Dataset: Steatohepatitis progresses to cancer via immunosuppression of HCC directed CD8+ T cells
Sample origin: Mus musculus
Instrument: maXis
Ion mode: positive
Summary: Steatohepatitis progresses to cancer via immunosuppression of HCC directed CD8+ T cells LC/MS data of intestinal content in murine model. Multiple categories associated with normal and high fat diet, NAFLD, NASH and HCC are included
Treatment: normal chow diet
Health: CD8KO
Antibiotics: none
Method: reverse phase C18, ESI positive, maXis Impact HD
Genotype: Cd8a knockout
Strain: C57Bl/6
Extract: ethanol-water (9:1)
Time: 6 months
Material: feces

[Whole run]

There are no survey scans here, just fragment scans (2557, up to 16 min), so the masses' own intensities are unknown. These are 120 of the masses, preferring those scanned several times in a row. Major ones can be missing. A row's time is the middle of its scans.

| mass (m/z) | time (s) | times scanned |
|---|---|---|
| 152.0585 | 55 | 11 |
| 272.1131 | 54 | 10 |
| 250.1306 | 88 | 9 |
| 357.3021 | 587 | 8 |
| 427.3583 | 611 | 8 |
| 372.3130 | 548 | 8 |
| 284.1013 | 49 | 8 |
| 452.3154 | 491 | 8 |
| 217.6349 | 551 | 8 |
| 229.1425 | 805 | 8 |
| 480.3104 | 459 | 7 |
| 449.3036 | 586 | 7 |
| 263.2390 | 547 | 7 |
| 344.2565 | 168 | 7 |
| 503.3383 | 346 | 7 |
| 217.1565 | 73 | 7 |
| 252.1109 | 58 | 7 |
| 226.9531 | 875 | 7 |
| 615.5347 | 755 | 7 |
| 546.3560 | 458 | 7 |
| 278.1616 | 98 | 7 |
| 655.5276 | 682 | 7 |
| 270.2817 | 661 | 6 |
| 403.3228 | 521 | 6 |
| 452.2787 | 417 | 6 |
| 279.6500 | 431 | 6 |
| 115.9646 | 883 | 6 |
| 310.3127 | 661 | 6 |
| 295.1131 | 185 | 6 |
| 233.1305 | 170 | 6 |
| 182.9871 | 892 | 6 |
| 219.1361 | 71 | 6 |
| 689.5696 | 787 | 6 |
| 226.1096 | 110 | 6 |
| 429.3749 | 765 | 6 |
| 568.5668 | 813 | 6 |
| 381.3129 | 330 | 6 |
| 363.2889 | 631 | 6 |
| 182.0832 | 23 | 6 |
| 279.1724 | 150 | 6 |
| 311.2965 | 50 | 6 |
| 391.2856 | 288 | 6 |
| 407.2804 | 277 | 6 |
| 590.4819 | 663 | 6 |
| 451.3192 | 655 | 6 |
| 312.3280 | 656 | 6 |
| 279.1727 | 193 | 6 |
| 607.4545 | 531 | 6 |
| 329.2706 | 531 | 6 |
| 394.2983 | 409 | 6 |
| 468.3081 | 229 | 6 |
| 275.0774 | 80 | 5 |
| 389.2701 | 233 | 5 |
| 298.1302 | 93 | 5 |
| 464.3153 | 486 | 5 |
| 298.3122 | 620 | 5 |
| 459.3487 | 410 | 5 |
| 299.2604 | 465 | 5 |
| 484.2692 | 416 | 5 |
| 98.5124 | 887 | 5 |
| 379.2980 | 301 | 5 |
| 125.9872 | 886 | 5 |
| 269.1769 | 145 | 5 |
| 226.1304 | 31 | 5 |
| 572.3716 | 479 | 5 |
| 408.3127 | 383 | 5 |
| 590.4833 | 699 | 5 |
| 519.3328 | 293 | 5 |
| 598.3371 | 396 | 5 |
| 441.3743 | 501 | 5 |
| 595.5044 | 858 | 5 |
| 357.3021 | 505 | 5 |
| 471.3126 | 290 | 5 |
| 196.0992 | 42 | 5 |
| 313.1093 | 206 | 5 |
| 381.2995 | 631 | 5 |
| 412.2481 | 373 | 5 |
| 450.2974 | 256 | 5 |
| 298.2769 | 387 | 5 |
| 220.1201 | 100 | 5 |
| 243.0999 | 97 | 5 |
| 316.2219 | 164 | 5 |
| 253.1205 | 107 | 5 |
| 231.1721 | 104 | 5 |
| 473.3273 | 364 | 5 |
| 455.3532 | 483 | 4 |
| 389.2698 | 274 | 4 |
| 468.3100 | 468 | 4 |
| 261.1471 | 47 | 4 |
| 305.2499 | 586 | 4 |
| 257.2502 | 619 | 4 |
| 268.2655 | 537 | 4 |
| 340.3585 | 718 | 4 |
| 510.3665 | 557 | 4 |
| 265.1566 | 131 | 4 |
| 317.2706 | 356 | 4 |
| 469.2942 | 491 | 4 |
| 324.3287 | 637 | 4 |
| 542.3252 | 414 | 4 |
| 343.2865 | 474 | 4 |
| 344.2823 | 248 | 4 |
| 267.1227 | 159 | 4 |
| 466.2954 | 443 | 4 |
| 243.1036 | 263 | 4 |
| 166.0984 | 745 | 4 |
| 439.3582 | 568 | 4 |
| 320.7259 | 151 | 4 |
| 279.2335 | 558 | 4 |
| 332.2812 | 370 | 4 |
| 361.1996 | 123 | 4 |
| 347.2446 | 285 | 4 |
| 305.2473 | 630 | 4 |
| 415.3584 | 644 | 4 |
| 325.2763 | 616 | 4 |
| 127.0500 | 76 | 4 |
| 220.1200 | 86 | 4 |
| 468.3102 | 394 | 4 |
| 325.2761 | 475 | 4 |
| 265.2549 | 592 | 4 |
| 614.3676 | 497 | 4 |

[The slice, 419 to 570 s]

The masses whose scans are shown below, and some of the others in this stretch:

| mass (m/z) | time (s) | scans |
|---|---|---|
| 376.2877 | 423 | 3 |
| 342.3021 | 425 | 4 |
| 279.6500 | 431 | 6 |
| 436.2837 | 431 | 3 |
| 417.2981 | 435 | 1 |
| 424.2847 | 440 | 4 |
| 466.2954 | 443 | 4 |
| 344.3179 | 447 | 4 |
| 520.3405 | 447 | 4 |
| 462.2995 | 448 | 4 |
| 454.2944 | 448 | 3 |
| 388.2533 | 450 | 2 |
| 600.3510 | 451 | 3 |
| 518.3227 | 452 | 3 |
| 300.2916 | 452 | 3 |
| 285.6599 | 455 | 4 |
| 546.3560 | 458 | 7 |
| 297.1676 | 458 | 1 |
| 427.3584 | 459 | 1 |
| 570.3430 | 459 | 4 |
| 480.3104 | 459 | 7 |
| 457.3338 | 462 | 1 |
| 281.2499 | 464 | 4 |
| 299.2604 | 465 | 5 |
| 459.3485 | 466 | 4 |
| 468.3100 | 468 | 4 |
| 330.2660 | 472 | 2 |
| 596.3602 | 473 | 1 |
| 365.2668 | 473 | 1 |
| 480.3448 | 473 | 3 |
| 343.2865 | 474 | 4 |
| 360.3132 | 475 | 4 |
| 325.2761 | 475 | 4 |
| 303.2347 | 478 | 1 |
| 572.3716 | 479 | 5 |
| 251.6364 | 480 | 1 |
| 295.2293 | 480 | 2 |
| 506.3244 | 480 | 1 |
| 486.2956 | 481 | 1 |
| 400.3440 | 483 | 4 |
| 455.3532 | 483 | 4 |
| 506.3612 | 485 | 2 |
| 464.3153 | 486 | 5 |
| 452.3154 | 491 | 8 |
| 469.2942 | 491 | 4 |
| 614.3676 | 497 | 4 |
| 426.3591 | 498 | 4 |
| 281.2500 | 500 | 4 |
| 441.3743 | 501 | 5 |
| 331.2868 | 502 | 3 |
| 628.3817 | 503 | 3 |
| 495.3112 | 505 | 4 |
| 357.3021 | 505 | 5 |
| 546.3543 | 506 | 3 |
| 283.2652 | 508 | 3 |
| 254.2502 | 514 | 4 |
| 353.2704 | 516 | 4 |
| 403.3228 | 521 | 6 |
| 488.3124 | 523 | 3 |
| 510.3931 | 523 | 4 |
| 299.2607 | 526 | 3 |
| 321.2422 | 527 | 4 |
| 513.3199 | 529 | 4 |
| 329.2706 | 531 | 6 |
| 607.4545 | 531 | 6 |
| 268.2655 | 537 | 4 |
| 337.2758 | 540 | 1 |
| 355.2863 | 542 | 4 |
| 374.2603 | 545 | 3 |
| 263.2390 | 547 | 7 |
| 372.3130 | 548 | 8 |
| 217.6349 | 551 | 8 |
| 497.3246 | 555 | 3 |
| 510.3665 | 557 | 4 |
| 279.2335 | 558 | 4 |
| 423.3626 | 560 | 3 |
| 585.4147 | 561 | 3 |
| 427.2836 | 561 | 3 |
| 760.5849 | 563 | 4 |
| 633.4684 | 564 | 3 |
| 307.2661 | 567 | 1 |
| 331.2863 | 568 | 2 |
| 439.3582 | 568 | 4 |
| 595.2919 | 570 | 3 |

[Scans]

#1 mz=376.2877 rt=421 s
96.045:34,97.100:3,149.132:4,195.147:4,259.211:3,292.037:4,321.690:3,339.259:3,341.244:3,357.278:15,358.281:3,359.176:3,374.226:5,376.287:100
Best ion formula, uncertain: C23H38NO3+. This scan alone may not settle the call.
Assigned peaks:
96.045 C5H6NO+
97.100 C7H13+
376.287 C23H38NO3+ precursor
Structure candidates for C23H37NO3 [M+H]+, most likely first:
COC(=O)CCC12C3CCCC4(O)C3CC3CN4C1C(C(C)C)CCC32C 10%
COC(=O)CCC12C3CCCC34CCC3N(C4)C1(O)C(C(C)C)CCC32C 3%
none of these 87%

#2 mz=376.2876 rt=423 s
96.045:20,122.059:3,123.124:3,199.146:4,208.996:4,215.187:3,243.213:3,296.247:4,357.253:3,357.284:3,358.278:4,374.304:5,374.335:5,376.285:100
Best ion formula, uncertain: C23H38NO3+. This scan alone may not settle the call.

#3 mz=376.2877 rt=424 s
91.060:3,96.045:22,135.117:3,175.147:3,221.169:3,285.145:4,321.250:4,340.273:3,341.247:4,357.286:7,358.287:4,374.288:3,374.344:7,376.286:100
Best ion formula, uncertain: C23H38NO3+. This scan alone may not settle the call.

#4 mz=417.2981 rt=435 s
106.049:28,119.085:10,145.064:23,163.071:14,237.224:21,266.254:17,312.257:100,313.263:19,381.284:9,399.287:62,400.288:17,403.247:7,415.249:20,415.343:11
Likely formula C21H40N2O6 ([M+H]+, ion C21H41N2O6+). Class: Carboxylic acids and derivatives.
Assigned peaks:
106.049 C3H8NO3+
119.085 C9H11+
163.071 C5H11N2O4+
237.224 C16H29O+
312.257 C18H34NO3+
399.287 C21H39N2O5+ (loss of H2O)
Structure candidates for C21H40N2O6 [M+H]+, most likely first:
CCCCCCCCCCCCCC(O)CC(=O)NCC(=O)NC(CO)C(=O)O (in silico) 20%
CC(C)CCCCCCCCCCC(O)CC(=O)NCC(=O)NC(CO)C(=O)O (in silico) 4%
none of these 76%

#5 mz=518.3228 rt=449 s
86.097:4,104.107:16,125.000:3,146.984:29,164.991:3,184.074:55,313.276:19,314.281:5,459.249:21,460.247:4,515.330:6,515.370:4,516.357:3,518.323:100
Ion formula C24H50NNaO7P+; adduct and structure open.
Assigned peaks:
86.097 C5H12N+
104.107 C5H14NO+
313.276 C19H37O3+
459.249 C21H41NaO7P+ (loss of C3H9N)
460.247 C20H40NNaO7P+ (loss of C4H10)
518.323 C24H50NNaO7P+ precursor

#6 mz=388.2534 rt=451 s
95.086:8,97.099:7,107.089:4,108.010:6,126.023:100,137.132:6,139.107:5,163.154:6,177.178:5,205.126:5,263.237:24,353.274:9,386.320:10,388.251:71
Likely formula C20H37NO4S ([M+H]+, ion C20H38NO4S+). Class: Fatty Acyls.
Assigned peaks:
95.086 C7H11+
126.023 C2H8NO3S+
137.132 C10H17+
205.126 C10H21O2S+
263.237 C18H31O+
388.251 C20H38NO4S+ precursor

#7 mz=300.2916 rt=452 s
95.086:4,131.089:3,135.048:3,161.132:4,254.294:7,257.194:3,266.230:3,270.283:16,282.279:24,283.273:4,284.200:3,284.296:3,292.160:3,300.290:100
Ion formula C18H38NO2+; adduct and structure open.
Assigned peaks:
95.086 C7H11+
161.132 C12H17+
270.283 C17H36NO+ (loss of CH2O)
282.279 C18H36NO+ (loss of H2O)
300.290 C18H38NO2+ precursor

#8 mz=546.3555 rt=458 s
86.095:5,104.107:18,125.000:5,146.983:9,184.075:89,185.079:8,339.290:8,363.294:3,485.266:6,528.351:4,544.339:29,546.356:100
Likely the lipid LPC 20:3 (C28H52NO7P, [M+H]+).
Assigned peaks:
104.107 C5H14NO+
125.000 C2H6O4P+
339.290 C21H39O3+
528.351 C28H51NO6P+ (loss of H2O)
546.356 C28H53NO7P+ precursor

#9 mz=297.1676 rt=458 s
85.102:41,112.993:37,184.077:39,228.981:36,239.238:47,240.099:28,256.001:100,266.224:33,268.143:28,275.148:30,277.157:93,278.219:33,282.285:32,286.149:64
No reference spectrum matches. No formula scored well. Low-mass fragments fit 85.102 C6H13+.

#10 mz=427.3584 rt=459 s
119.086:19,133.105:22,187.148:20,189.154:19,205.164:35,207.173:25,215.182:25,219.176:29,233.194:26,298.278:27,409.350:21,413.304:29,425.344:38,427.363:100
Best ion formula, uncertain: C29H47O2+.

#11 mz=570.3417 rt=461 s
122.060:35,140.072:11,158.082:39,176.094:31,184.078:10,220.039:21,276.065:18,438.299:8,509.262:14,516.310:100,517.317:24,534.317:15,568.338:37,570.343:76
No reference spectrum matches. No formula scored well. Neutral losses: 3 H2O to 516.310.

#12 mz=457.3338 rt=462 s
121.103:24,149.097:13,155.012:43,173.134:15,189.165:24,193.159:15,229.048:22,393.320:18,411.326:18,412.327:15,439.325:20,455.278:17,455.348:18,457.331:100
Best ion formula, uncertain: C29H45O4+.

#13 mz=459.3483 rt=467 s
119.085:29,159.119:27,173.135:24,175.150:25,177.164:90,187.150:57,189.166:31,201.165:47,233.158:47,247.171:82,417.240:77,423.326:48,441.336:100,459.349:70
Ion formula C29H47O4+; adduct and structure open.
Assigned peaks:
119.085 C9H11+
159.119 C12H15+
173.135 C13H17+
175.150 C13H19+
177.164 C13H21+
187.150 C14H19+
189.166 C14H21+
201.165 C15H21+
247.171 C16H23O2+
423.326 C29H43O2+ (loss of 2 H2O)
441.336 C29H45O3+ (loss of H2O)
459.349 C29H47O4+ precursor

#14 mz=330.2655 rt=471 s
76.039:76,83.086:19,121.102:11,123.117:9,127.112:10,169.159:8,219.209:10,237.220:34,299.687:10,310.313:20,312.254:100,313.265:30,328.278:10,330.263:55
Likely 3-hydroxyhexadecanoyl glycine, CCCCCCCCCCCCCC(O)CC(=O)NCC(=O)O or a close isomer (C18H35NO4, [M+H]+).
Assigned peaks:
76.039 C2H6NO2+
83.086 C6H11+
121.102 C9H13+
123.117 C9H15+
127.112 C8H15O+
169.159 C11H21O+
312.254 C18H34NO3+ (loss of H2O)
330.263 C18H36NO4+ precursor

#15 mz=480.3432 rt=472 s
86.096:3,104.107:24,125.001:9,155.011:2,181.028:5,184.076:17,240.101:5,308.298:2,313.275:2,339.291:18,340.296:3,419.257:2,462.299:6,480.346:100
Likely formula C24H50NO6P ([M+H]+, ion C24H51NO6P+).
Assigned peaks:
86.096 C5H12N+
104.107 C5H14NO+
125.001 C2H6O4P+
155.011 C3H8O5P+
240.101 C8H19NO5P+
308.298 C20H38NO+
313.275 C19H37O3+
339.291 C21H39O3+
480.346 C24H51NO6P+ precursor

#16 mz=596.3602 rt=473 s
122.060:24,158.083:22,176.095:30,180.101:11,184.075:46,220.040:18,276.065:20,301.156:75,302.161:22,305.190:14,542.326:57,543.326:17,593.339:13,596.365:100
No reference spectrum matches. Ranked ion formulas (unconfirmed): C35H50NO7+ 0.73. If C35H50NO7+: assigned ions: 305.190 C22H25O+, 180.101 C10H14NO2+, 158.083 C7H12NO3+, 122.060 C7H8NO+.

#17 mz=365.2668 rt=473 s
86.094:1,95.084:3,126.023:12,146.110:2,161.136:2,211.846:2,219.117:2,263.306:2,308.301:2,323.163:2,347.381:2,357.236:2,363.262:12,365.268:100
Best ion formula, uncertain: C20H38NaO4+. This scan alone may not settle the call.

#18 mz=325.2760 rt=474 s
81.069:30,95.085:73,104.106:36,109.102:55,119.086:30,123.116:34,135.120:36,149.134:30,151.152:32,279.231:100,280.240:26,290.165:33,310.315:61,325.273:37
Best ion formula, uncertain: C20H37O3+.

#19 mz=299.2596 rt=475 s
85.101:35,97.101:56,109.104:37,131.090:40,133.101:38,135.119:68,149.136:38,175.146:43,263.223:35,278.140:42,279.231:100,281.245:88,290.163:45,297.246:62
Best ion formula, uncertain: C18H35O3+. Much of the strong signal is not assigned to this ion.

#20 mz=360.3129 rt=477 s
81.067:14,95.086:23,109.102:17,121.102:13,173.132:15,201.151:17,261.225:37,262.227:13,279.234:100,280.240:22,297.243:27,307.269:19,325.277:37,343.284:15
Ion formula C20H42NO4+; adduct and structure open. Class: Fatty Acyls.
Assigned peaks:
95.086 C7H11+
109.102 C8H13+
121.102 C9H13+
173.132 C13H17+
201.151 C11H21O3+
261.225 C18H29O+
279.234 C18H31O2+
297.243 C18H33O3+
325.277 C20H37O3+ (loss of H2O + NH3)
343.284 C20H39O4+ (loss of NH3)

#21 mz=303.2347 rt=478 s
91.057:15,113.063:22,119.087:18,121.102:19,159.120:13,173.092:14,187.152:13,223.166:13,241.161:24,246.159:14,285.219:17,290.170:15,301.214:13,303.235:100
Ion formula C20H31O2+; adduct and structure open. This scan alone may not settle the call.

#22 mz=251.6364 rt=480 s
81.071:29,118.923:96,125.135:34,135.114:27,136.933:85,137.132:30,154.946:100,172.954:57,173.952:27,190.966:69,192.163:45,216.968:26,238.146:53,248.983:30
Reads as inorganic or metal-containing ion. This scan alone may not settle the call.

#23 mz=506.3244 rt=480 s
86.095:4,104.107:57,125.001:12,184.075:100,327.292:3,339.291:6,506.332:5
Level 3: LPC 17:2 | C25H48NO7P | [M+H]+.
Assigned peaks:
104.107 C5H14NO+
125.001 C2H6O4P+
339.291 C21H39O3+
506.332 C25H49NO7P+ precursor

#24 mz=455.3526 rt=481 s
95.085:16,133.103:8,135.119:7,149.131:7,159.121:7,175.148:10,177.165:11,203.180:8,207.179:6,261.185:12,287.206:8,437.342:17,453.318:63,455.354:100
Likely formula C30H46O3 ([M+H]+, ion C30H47O3+).
Assigned peaks:
95.085 C7H11+
133.103 C10H13+
135.119 C10H15+
175.148 C13H19+
177.165 C13H21+
203.180 C15H23+
261.185 C17H25O2+
437.342 C30H45O2+ (loss of H2O)
455.354 C30H47O3+ precursor

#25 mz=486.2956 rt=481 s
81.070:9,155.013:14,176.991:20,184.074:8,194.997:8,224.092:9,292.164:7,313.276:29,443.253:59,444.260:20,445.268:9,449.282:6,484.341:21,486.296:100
A weak lead: LPE O-18:2, C23H46NO6P, [M+Na]+. This scan alone may not settle the call.
Assigned peaks:
81.070 C6H9+
292.164 C11H28NNaO4P+
313.276 C19H37O3+
443.253 C21H41NaO6P+ (loss of C2H5N)
445.268 C21H43NaO6P+ (loss of C2H3N)
486.296 C23H46NNaO6P+ precursor

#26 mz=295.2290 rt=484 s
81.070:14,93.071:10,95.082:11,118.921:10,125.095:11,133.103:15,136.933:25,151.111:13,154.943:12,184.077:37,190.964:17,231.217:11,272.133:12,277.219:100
Best ion formula, uncertain: C18H31O3+.

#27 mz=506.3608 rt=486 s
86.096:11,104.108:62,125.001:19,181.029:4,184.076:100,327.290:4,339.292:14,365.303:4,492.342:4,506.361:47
[M+H]+ of LPC O-18:2, C26H52NO6P.
Assigned peaks:
86.096 C5H12N+
104.108 C5H14NO+
125.001 C2H6O4P+
339.292 C21H39O3+
506.361 C26H53NO6P+ precursor

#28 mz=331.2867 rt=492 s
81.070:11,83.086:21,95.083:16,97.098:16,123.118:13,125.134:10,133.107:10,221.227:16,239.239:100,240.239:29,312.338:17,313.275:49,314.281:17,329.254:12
Ion formula C19H39O4+; adduct and structure open.
Assigned peaks:
81.070 C6H9+
83.086 C6H11+
123.118 C9H15+
125.134 C9H17+
221.227 C16H29+
239.239 C16H31O+ (loss of C3H8O3)
313.275 C19H37O3+ (loss of H2O)

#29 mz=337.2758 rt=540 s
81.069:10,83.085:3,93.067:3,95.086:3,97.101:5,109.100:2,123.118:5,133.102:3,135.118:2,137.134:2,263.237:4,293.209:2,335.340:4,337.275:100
Ion formula C21H37O3+; adduct and structure open.
Assigned peaks:
81.069 C6H9+
83.085 C6H11+
95.086 C7H11+
97.101 C7H13+
123.118 C9H15+
133.102 C10H13+
135.118 C10H15+
137.134 C10H17+
263.237 C18H31O+ (loss of C3H6O2)
337.275 C21H37O3+ precursor
Structure candidates for C21H36O3 [M+H]+, most likely first:
Pregnanetriol, CC(O)C1(O)CCC2C3CCC4CC(O)CCC4(C)C3CCC21C 26%
oxiran-2-ylmethyl (9Z,12Z)-octadeca-9,12-dienoate, CCCCCC=CCC=CCCCCCCCC(=O)OCC1CO1 6%
methyl (5Z,14Z)-18-(oxiran-2-yl)octadeca-5,14-dienoate, COC(=O)CCCC=CCCCCCCCC=CCCCC1CO1 4%
none of these 64%

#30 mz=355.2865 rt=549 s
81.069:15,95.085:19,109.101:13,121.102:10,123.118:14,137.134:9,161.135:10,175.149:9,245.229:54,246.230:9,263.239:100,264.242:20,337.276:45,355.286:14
C21H38O4, seen as [M+H]+: MG 18:2.
Assigned peaks:
81.069 C6H9+
95.085 C7H11+
109.101 C8H13+
121.102 C9H13+
123.118 C9H15+
137.134 C10H17+
175.149 C13H19+
245.229 C18H29+
263.239 C18H31O+ (loss of C3H8O3)
337.276 C21H37O3+ (loss of H2O)
355.286 C21H39O4+ precursor

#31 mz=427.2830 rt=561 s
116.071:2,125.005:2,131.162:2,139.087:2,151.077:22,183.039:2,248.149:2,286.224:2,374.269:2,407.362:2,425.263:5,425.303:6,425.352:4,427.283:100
Ion formula C25H40NaO4+; adduct and structure open. This ion alone may not settle the call.
Assigned peaks:
151.077 C9H11O2+
427.283 C25H40NaO4+ precursor

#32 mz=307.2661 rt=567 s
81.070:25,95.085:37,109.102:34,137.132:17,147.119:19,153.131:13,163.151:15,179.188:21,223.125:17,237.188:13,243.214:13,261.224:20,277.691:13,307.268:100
Best ion formula, uncertain: C20H35O2+.

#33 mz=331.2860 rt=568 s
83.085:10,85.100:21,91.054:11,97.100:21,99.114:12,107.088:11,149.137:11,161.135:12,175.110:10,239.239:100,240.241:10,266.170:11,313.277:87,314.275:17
Ion formula C19H39O4+; adduct and structure open.
Assigned peaks:
83.085 C6H11+
85.100 C6H13+
91.054 C7H7+
107.088 C8H11+
239.239 C16H31O+ (loss of C3H8O3)
313.277 C19H37O3+ (loss of H2O)

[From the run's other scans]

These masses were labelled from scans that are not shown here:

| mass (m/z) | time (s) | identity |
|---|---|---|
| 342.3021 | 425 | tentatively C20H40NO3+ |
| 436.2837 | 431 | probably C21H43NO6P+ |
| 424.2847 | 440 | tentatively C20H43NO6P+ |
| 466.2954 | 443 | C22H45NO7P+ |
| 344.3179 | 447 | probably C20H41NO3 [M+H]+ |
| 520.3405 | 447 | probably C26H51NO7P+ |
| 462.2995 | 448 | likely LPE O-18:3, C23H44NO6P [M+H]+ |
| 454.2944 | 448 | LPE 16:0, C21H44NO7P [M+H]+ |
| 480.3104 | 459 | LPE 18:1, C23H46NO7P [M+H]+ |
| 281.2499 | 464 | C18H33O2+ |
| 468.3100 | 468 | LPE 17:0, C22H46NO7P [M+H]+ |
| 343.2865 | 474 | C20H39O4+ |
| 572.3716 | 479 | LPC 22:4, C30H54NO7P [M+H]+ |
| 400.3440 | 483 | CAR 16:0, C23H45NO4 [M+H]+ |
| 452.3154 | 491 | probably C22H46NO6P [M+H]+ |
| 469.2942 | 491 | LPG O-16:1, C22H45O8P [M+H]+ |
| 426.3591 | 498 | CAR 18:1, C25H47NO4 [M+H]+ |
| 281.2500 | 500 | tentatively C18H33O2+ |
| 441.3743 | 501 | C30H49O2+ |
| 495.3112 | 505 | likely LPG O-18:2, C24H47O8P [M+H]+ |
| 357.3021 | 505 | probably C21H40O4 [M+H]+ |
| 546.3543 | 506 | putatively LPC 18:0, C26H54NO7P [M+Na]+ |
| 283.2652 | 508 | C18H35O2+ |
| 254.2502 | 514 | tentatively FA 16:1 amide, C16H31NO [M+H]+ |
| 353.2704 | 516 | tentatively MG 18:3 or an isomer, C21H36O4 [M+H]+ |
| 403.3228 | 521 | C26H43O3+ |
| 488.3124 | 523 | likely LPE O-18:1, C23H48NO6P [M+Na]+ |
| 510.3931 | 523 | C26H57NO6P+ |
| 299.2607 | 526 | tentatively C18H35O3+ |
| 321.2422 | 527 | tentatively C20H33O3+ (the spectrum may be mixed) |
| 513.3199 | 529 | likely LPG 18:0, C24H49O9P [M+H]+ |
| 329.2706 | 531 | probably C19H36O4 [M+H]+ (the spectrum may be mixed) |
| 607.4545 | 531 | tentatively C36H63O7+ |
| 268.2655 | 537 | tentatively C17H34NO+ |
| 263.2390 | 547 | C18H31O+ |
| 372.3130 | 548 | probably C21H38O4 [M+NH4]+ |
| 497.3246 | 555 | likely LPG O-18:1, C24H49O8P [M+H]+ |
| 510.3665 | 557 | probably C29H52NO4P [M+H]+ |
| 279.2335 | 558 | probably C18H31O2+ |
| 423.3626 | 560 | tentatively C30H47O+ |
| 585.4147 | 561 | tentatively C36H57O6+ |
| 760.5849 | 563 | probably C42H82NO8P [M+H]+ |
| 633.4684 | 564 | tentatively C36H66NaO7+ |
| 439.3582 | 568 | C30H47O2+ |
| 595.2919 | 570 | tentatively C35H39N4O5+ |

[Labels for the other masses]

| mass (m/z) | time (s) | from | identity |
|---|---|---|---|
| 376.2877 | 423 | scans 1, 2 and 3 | tentatively C23H38NO3+ |
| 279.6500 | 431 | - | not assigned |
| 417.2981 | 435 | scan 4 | probably C21H40N2O6 [M+H]+ |
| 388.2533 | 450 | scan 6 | probably C20H37NO4S [M+H]+ |
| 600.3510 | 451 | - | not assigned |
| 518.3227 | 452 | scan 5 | C24H50NNaO7P+ |
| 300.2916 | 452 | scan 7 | C18H38NO2+ |
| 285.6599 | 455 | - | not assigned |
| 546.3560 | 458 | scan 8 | likely LPC 20:3, C28H52NO7P [M+H]+ |
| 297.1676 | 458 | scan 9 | not assigned |
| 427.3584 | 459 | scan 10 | tentatively C29H47O2+ |
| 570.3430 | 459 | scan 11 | not assigned |
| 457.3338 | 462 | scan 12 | tentatively C29H45O4+ |
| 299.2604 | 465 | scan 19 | tentatively C18H35O3+ (the spectrum may be mixed) |
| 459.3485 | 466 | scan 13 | C29H47O4+ |
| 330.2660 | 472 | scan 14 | likely 3-hydroxyhexadecanoyl glycine or an isomer, C18H35NO4 [M+H]+ |
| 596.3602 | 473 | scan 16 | not assigned |
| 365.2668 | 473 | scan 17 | tentatively C20H38NaO4+ |
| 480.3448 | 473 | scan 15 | probably C24H50NO6P [M+H]+ |
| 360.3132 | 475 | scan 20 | C20H42NO4+ |
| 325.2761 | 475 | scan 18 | tentatively C20H37O3+ |
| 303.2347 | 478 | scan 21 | probably C20H31O2+ |
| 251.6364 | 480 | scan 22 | probably an inorganic or metal-containing ion |
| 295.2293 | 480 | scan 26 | tentatively C18H31O3+ |
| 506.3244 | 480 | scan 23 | LPC 17:2, C25H48NO7P [M+H]+ |
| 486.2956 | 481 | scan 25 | tentatively LPE O-18:2, C23H46NO6P [M+Na]+ |
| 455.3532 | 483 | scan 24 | probably C30H46O3 [M+H]+ |
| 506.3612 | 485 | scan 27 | LPC O-18:2, C26H52NO6P [M+H]+ |
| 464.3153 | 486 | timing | probably [M+H]+ of the molecule that gives 486.2956 (tentatively LPE O-18:2) |
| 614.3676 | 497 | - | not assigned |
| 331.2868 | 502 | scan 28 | C19H39O4+ |
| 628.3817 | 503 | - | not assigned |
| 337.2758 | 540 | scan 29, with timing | probably [M+H-H2O]+ of the molecule that gives 355.2863 (putatively MG 18:2) |
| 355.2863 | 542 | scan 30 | putatively MG 18:2, C21H38O4 [M+H]+ |
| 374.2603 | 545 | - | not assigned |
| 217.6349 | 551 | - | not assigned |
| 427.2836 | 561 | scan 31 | probably C25H40NaO4+ |
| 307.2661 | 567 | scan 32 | tentatively C20H35O2+ |
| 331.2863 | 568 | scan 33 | C19H39O4+ |

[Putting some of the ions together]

- At 481 s, 2 masses probably come from one molecule, tentatively LPE O-18:2 (C23H46NO6P): 486.2956 [M+Na]+ and 464.3153 [M+H]+.
- At 542 s, 2 masses probably come from one molecule, putatively MG 18:2 (C21H38O4): 355.2863 [M+H]+ and 337.2758 [M+H-H2O]+.